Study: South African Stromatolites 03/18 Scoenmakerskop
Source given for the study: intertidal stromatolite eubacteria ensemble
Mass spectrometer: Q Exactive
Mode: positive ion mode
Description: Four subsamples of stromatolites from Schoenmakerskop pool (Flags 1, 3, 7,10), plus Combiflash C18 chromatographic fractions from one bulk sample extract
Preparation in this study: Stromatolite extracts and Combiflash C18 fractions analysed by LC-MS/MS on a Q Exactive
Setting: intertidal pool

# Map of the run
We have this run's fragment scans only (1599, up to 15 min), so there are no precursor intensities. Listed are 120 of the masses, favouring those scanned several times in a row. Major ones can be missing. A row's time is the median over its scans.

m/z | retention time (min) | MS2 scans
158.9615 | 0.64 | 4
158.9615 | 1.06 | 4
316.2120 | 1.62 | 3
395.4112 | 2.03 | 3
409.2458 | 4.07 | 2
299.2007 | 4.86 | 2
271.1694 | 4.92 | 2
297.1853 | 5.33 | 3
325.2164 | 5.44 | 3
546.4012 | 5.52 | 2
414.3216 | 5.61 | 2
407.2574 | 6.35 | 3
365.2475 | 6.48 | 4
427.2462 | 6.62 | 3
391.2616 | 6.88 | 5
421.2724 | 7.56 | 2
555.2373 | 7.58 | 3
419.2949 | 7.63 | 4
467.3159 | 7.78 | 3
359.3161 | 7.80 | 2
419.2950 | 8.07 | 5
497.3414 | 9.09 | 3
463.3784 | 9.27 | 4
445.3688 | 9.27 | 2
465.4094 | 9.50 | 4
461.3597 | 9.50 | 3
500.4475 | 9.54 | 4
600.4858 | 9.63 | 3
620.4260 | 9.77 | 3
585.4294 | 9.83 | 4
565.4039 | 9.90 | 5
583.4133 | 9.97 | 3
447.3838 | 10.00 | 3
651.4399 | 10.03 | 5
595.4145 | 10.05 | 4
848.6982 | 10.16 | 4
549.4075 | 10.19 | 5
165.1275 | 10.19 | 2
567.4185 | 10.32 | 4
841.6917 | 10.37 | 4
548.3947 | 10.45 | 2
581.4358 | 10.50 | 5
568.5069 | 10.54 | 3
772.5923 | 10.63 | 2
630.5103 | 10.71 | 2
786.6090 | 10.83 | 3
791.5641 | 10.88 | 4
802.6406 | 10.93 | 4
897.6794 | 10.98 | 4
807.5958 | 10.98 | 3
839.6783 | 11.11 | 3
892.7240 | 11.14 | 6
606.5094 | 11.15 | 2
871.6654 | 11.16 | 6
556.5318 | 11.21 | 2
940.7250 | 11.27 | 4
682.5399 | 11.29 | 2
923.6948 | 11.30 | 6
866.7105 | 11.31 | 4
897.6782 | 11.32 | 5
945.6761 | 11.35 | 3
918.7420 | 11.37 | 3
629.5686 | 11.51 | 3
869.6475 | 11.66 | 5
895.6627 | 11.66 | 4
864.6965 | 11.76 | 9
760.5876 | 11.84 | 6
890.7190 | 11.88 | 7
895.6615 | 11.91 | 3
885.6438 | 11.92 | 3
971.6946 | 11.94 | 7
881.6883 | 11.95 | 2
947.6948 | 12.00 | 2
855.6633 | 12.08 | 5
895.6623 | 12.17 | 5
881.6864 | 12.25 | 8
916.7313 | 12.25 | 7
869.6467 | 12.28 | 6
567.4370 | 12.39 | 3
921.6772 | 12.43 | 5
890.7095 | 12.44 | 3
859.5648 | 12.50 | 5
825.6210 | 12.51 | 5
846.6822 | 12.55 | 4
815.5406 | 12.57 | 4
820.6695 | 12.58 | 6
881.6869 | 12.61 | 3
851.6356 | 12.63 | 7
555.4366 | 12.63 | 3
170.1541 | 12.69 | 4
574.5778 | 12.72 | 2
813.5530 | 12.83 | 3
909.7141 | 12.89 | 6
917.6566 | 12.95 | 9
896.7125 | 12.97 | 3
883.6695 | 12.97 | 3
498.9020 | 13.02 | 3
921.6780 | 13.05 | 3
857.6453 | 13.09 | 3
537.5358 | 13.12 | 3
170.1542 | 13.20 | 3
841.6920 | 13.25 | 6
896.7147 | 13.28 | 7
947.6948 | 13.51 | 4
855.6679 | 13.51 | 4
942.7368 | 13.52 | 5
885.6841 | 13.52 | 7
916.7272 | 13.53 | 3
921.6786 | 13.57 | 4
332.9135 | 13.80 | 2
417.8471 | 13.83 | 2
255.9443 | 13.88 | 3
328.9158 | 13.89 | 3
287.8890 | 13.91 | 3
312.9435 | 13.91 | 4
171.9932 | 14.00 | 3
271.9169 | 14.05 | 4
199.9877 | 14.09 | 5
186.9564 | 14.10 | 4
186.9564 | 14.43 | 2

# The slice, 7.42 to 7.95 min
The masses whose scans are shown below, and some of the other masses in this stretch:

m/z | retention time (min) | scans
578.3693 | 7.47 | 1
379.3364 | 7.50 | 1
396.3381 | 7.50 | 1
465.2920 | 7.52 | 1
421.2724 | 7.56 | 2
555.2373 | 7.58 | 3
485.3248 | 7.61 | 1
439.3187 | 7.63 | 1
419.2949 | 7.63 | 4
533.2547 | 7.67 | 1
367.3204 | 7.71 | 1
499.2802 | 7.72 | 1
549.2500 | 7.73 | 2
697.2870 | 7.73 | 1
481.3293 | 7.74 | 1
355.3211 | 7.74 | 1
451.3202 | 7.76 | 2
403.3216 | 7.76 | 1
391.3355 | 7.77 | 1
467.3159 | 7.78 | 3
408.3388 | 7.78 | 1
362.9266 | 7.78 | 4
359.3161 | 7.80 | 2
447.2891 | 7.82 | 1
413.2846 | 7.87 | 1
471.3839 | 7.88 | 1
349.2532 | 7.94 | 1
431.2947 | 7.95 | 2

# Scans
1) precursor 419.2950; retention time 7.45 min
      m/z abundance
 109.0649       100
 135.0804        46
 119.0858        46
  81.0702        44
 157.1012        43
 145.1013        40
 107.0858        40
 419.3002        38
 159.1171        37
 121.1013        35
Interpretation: Ion formula probably C29H39O2+. (p = 0.64).
Peak assignments:
159.1171 = C12H15+
157.1012 = C12H13+
145.1013 = C11H13+
135.0804 = C9H11O+
119.0858 = C9H11+
109.0649 = C7H9O+
107.0858 = C8H11+
81.0702 = C6H9+

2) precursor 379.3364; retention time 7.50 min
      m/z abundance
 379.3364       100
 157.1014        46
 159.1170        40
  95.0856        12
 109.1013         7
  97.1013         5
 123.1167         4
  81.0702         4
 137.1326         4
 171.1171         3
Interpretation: Ion formula probably C28H43+. (p = 0.77).
Peak assignments:
379.3364 = C28H43+ (precursor)
171.1171 = C13H15+
159.1170 = C12H15+
157.1014 = C12H13+
137.1326 = C10H17+
123.1167 = C9H15+
109.1013 = C8H13+
97.1013 = C7H13+
95.0856 = C7H11+
81.0702 = C6H9+
Chance of each structure:
Cc1c2c(cc3c1CCC1(C)C3CCC1C(C)CCC(C)C(C)C)CC(O)CC2 as [M+H-H2O]+ (0.07)
Cc1c2c(cc3c1CCC1(C)C3CCC1C(C)CCC(C)C(C)C)CCC=C2 as [M+H]+ (0.06)
something else (0.87)

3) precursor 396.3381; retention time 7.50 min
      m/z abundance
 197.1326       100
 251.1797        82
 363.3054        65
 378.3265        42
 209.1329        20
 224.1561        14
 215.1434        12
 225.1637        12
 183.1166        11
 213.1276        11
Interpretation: Precursor loses H2O to 378.3265. No formula scored well. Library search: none.

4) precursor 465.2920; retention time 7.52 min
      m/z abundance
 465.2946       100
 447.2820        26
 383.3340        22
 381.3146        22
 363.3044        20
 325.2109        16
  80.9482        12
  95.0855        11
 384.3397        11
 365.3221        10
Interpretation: Precursor loses H2O to 447.2820. By mass alone: 95.0855 C7H11+. No formula scored well. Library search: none.

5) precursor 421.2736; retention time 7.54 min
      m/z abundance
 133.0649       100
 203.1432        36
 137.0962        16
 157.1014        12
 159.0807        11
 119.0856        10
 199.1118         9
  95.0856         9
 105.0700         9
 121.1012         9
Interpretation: Ion formula probably C28H37O3+. (p = 0.51).
Peak assignments:
203.1432 = C14H19O+
199.1118 = C14H15O+
159.0807 = C11H11O+
157.1014 = C12H13+
137.0962 = C9H13O+
133.0649 = C9H9O+
119.0856 = C9H11+
105.0700 = C8H9+
95.0856 = C7H11+
Chance of each structure for C28H36O3 [M+H]+:
CC(C=CC1=C(C)C(=O)CCC1(C)C)=CC=CC(C)=CC=C1C(=O)CC(C)(C)CC1=O (0.16)
something else (0.84)

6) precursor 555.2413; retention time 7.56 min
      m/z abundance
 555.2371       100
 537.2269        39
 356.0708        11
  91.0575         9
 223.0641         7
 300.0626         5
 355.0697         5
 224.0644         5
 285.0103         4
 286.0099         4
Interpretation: Formula only (level 4): C25H28F2N10O3, [M+H]+.
Peak assignments:
555.2371 = C25H29F2N10O3+ (precursor)
537.2269 = C25H27F2N10O2+ loss of H2O
356.0708 = C15H8F2N7O2+
355.0697 = C14H8FN8O3+
223.0641 = C6H9F2N4O3+

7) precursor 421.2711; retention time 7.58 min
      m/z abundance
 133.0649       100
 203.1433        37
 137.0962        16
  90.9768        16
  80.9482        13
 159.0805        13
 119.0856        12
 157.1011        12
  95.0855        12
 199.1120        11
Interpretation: By mass alone: 157.1011 C12H13+, 137.0962 C9H13O+, 119.0856 C9H11+, 95.0855 C7H11+. Ranked ion formulas (unconfirmed): C21H42O6P+ 0.41; C23H37N2O5+ 0.14. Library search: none. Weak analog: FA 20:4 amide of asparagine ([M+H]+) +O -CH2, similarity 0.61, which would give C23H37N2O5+.

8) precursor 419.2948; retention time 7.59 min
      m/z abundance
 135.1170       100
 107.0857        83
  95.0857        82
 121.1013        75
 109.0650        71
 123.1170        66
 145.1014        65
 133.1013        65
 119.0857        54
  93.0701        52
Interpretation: Composition C29H39O2+; not identified further. (p = 0.96).
Peak assignments:
145.1014 = C11H13+
135.1170 = C10H15+
133.1013 = C10H13+
123.1170 = C9H15+
119.0857 = C9H11+
109.0650 = C7H9O+
107.0857 = C8H11+
95.0857 = C7H11+
93.0701 = C7H9+

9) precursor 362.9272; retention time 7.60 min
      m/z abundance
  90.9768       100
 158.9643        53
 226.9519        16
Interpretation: Reads as salt cluster ion. (p = 0.94)

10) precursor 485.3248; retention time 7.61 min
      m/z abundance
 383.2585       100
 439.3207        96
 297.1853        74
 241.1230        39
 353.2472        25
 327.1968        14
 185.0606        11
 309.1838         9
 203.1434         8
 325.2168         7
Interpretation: Ion C30H45O5+, likely [M+H]+ of C30H44O5; structure open. (p = 0.96).
Peak assignments:
439.3207 = C29H43O3+ loss of CH2O2
383.2585 = C25H35O3+
353.2472 = C24H33O2+
327.1968 = C21H27O3+
325.2168 = C22H29O2+
297.1853 = C20H25O2+
241.1230 = C16H17O2+
203.1434 = C14H19O+
185.0606 = C12H9O2+

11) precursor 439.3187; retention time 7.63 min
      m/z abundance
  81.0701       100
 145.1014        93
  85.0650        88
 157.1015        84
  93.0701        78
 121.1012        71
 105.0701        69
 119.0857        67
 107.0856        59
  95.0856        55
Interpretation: Ion formula probably C27H44NaO3+. (p = 0.68). Likely class: Steroids and steroid derivatives.
Peak assignments:
157.1015 = C12H13+
145.1014 = C11H13+
119.0857 = C9H11+
107.0856 = C8H11+
105.0701 = C8H9+
95.0856 = C7H11+
93.0701 = C7H9+
85.0650 = C5H9O+
81.0701 = C6H9+
Chance of each structure for C27H44O3 [M+Na]+:
Secalciferol, C=C1CCC(O)CC1=CC=C1CCCC2(C)C1CCC2C(C)CCC(O)C(C)(C)O (0.25)
Calcitriol, C=C1C(=CC=C2CCCC3(C)C2CCC3C(C)CCCC(C)(C)O)CC(O)CC1O (0.10)
Tacalcitol, C=C1C(=CC=C2CCCC3(C)C2CCC3C(C)CCC(O)C(C)C)CC(O)CC1O (0.04)
something else (0.61)

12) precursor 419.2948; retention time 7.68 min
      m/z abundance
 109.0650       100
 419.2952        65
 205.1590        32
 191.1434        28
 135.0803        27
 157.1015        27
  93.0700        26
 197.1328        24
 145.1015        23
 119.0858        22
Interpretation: Ion formula probably C29H39O2+. (p = 0.64).
Peak assignments:
419.2952 = C29H39O2+ (precursor)
205.1590 = C14H21O+
197.1328 = C15H17+
191.1434 = C13H19O+
157.1015 = C12H13+
145.1015 = C11H13+
135.0803 = C9H11O+
119.0858 = C9H11+
109.0650 = C7H9O+
93.0700 = C7H9+

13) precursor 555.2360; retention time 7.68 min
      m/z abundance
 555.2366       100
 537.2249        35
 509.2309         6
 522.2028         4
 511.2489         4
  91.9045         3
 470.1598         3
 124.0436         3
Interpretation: Ion C33H32N4NaO3+, likely [M+Na]+ of C33H32N4O3; structure open. (p = 0.74). Likely class: Tetrapyrroles and derivatives. Another ion of the same compound would help confirm this.
Peak assignments:
555.2366 = C33H32N4NaO3+ (precursor)
537.2249 = C33H30N4NaO2+ loss of H2O
511.2489 = C32H32N4NaO+ loss of CO2
509.2309 = C32H30N4NaO+ loss of CH2O2

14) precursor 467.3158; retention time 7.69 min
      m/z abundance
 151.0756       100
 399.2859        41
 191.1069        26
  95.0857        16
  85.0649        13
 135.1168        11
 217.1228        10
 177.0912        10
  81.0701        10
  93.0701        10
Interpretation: Composition C30H43O4+; not identified further. (p = 0.98).
Peak assignments:
217.1228 = C14H17O2+
191.1069 = C12H15O2+
177.0912 = C11H13O2+
151.0756 = C9H11O2+
135.1168 = C10H15+
95.0857 = C7H11+
93.0701 = C7H9+
85.0649 = C5H9O+
81.0701 = C6H9+

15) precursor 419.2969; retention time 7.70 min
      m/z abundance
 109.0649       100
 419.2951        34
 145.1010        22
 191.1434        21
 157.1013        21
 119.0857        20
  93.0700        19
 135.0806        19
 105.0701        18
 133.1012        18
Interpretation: Ion formula probably C29H39O2+. (p = 0.64).
Peak assignments:
419.2951 = C29H39O2+ (precursor)
191.1434 = C13H19O+
157.1013 = C12H13+
145.1010 = C11H13+
135.0806 = C9H11O+
133.1012 = C10H13+
119.0857 = C9H11+
109.0649 = C7H9O+
105.0701 = C8H9+
93.0700 = C7H9+

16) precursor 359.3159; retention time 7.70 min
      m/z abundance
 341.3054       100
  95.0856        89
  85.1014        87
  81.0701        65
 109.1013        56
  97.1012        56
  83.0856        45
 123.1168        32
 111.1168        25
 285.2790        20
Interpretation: C21H42O4, [M+H]+: MG 18:0 or an isomer (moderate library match). Class: monoacylglycerol.
Peak assignments:
341.3054 = C21H41O3+ loss of H2O
285.2790 = C18H37O2+ loss of C3H6O2
123.1168 = C9H15+
111.1168 = C8H15+
109.1013 = C8H13+
97.1012 = C7H13+
95.0856 = C7H11+
85.1014 = C6H13+
83.0856 = C6H11+
81.0701 = C6H9+

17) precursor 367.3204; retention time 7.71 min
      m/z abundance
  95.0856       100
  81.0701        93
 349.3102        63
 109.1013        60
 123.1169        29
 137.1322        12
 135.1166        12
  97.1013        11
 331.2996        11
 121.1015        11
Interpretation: Level 3: related to FA 20:2, with +C3H6O (+58.0419 Da). 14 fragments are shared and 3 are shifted. That gives C23H42O3 ([M+H]+). The formula is firmer than the structure.
Peak assignments:
349.3102 = C23H41O2+ loss of H2O
331.2996 = C23H39O+ loss of 2 H2O
137.1322 = C10H17+
135.1166 = C10H15+
123.1169 = C9H15+
109.1013 = C8H13+
97.1013 = C7H13+
95.0856 = C7H11+
81.0701 = C6H9+

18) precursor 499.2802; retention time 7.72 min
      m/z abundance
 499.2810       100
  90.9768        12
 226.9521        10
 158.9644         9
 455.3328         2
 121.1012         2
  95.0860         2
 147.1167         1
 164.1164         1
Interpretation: By mass alone: 147.1167 C11H15+, 95.0860 C7H11+. No formula scored well. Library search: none.

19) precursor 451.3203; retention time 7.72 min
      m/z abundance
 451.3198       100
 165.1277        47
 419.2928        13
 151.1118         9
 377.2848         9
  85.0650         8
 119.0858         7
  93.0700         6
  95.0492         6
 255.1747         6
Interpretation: Ion formula probably C30H43O3+. Another ion of the same compound would help confirm this. (p = 0.75).
Peak assignments:
451.3198 = C30H43O3+ (precursor)
377.2848 = C27H37O+ loss of C3H6O2
255.1747 = C18H23O+
165.1277 = C11H17O+
151.1118 = C10H15O+
119.0858 = C9H11+
95.0492 = C6H7O+
93.0700 = C7H9+
85.0650 = C5H9O+

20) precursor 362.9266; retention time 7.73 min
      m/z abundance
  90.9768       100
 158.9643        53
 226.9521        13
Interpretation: Reads as salt cluster ion. (p = 0.94)

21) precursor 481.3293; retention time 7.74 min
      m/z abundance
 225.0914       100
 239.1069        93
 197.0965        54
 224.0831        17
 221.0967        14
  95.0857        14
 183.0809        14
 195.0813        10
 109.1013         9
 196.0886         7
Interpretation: By mass alone: 109.1013 C8H13+, 95.0857 C7H11+. Ranked ion formulas (unconfirmed): C24H50O7P+ 0.35. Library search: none.

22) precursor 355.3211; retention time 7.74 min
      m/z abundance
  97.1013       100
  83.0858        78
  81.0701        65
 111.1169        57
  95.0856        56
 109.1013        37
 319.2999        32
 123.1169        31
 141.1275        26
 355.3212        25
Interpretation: Level 3: related to the [M+H]+ ion of Lactobacillic acid, CCCCCCC1CC1CCCCCCCCCC(=O)O, with +C3H6O (+58.0419 Da). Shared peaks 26, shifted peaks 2. Formula C22H42O3, [M+H]+. The formula is firmer than the structure.
Peak assignments:
355.3212 = C22H43O3+ (precursor)
319.2999 = C22H39O+ loss of 2 H2O
141.1275 = C9H17O+
123.1169 = C9H15+
111.1169 = C8H15+
109.1013 = C8H13+
97.1013 = C7H13+
95.0856 = C7H11+
83.0858 = C6H11+
81.0701 = C6H9+

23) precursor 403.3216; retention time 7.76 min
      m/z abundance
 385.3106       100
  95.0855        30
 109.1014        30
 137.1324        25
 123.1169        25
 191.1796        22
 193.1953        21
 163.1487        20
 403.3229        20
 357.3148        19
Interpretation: Composition C26H43O3+; not identified further. (p = 1.00).
Peak assignments:
403.3229 = C26H43O3+ (precursor)
385.3106 = C26H41O2+ loss of H2O
357.3148 = C25H41O+ loss of CH2O2
193.1953 = C14H25+
191.1796 = C14H23+
163.1487 = C12H19+
137.1324 = C10H17+
123.1169 = C9H15+
109.1014 = C8H13+
95.0855 = C7H11+

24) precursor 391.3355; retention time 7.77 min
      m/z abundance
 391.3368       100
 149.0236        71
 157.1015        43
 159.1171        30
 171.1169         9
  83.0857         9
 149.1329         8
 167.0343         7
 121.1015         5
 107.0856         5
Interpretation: By mass alone: 171.1169 C13H15+, 159.1171 C12H15+, 157.1015 C12H13+, 149.1329 C11H17+, 107.0856 C8H11+, 83.0857 C6H11+. No formula scored well. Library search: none.

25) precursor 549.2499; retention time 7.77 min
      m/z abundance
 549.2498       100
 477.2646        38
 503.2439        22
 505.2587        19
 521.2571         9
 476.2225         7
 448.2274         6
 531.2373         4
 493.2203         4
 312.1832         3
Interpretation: Ion formula probably C33H33N4O4+. (p = 0.58).
Peak assignments:
549.2498 = C33H33N4O4+ (precursor)
521.2571 = C32H33N4O3+ loss of CO
505.2587 = C32H33N4O2+ loss of CO2
503.2439 = C32H31N4O2+ loss of CH2O2
477.2646 = C31H33N4O+ loss of C2O3
476.2225 = C32H30NO3+ loss of CH3N3O
448.2274 = C31H30NO2+
Chance of each structure for C33H32N4O4 [M+H]+:
C=Cc1c(C)c2cc3nc4c5c6[nH]c(cc7nc(cc1[nH]2)C(C)=C7CC)c(C)c6C(=O)OC5(O)C(=O)CCC4C3C (0.09)
C=CC1=C(C)c2cc3[nH]c(c4c5[nH]c(cc6nc(cc1n2)C(C)=C6CC)c(C)c5C(=O)OC4=O)C(CCC=O)C3C (in silico) (0.05)
something else (0.86)

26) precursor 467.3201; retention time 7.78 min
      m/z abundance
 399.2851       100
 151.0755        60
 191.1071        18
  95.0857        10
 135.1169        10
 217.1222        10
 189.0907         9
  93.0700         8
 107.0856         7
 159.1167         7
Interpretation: By mass alone: 159.1167 C12H15+, 135.1169 C10H15+, 107.0856 C8H11+, 95.0857 C7H11+, 93.0700 C7H9+. No formula scored well. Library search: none.

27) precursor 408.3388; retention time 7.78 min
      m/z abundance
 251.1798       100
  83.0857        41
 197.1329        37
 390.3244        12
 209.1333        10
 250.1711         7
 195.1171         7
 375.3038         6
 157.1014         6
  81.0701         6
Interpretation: By mass alone: 157.1014 C12H13+, 83.0857 C6H11+, 81.0701 C6H9+. Ranked ion formulas (unconfirmed): C27H42N3+ 0.09. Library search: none.

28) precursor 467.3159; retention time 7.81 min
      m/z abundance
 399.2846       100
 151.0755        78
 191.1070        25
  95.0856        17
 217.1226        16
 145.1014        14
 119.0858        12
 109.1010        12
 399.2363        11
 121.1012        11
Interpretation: Composition C30H43O4+; not identified further. (p = 0.98).
Peak assignments:
217.1226 = C14H17O2+
191.1070 = C12H15O2+
151.0755 = C9H11O2+
145.1014 = C11H13+
119.0858 = C9H11+
109.1010 = C8H13+
95.0856 = C7H11+

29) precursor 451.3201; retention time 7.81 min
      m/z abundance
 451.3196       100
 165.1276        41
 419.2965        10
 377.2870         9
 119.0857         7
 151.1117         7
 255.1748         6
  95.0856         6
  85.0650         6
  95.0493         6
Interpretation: By mass alone: 165.1276 C11H17O+, 151.1117 C10H15O+, 119.0857 C9H11+, 95.0856 C7H11+, 95.0493 C6H7O+, 85.0650 C5H9O+. Ranked ion formulas (unconfirmed): C30H43O3+ 0.39. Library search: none.

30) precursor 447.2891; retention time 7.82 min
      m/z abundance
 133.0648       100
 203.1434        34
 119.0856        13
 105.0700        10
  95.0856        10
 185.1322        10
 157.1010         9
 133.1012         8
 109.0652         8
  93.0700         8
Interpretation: Ranked ion formulas (unconfirmed): C30H39O3+ 0.77. Under C30H39O3+: peaks explained: 203.1434 C14H19O+, 185.1322 C14H17+, 157.1010 C12H13+, 133.1012 C10H13+, 133.0648 C9H9O+, 119.0856 C9H11+, 109.0652 C7H9O+, 105.0700 C8H9+, 95.0856 C7H11+, 93.0700 C7H9+. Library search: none.

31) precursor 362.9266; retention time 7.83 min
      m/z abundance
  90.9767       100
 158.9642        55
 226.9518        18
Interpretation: Reads as salt cluster ion. (p = 0.80)

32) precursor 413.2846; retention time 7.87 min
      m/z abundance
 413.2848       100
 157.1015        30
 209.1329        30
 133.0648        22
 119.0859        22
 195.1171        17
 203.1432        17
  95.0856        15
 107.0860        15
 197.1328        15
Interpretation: Ion formula probably C30H37O+. Another ion of the same compound would help confirm this. (p = 0.77).
Peak assignments:
413.2848 = C30H37O+ (precursor)
209.1329 = C16H17+
203.1432 = C14H19O+
197.1328 = C15H17+
195.1171 = C15H15+
157.1015 = C12H13+
133.0648 = C9H9O+
119.0859 = C9H11+
107.0860 = C8H11+
95.0856 = C7H11+

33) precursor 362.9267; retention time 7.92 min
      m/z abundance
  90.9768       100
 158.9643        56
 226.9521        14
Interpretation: Reads as salt cluster ion. (p = 0.94)

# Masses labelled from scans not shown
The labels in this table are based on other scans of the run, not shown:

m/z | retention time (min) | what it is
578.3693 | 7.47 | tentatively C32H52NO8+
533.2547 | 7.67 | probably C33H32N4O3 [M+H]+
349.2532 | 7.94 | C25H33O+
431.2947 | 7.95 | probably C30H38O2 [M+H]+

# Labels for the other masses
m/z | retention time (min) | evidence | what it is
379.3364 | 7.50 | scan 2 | tentatively C28H43+
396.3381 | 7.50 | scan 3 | unlabelled
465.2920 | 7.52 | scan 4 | unlabelled
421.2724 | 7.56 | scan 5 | tentatively C28H37O3+
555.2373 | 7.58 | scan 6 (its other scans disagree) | probably C25H28F2N10O3 [M+H]+
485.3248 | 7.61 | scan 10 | probably C30H44O5 [M+H]+
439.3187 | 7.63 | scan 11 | tentatively C27H44NaO3+
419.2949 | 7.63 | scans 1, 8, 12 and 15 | tentatively C29H39O2+
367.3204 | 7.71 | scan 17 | probably C23H42O3 [M+H]+
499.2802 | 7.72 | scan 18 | unlabelled
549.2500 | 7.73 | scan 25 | tentatively C33H33N4O4+
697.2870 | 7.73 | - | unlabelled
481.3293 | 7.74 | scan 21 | unlabelled
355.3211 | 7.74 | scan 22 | probably C22H42O3 [M+H]+
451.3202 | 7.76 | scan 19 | tentatively C30H43O3+
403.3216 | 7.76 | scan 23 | C26H43O3+
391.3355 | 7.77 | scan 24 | unlabelled
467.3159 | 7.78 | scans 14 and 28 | C30H43O4+
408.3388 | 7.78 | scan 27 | unlabelled
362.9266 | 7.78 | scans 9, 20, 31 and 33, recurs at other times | probably a salt cluster ion (perhaps background, or a peak's tail)
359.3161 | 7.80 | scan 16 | tentatively MG 18:0 or an isomer, C21H42O4 [M+H]+
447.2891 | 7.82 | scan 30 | unlabelled
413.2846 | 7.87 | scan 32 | tentatively C30H37O+
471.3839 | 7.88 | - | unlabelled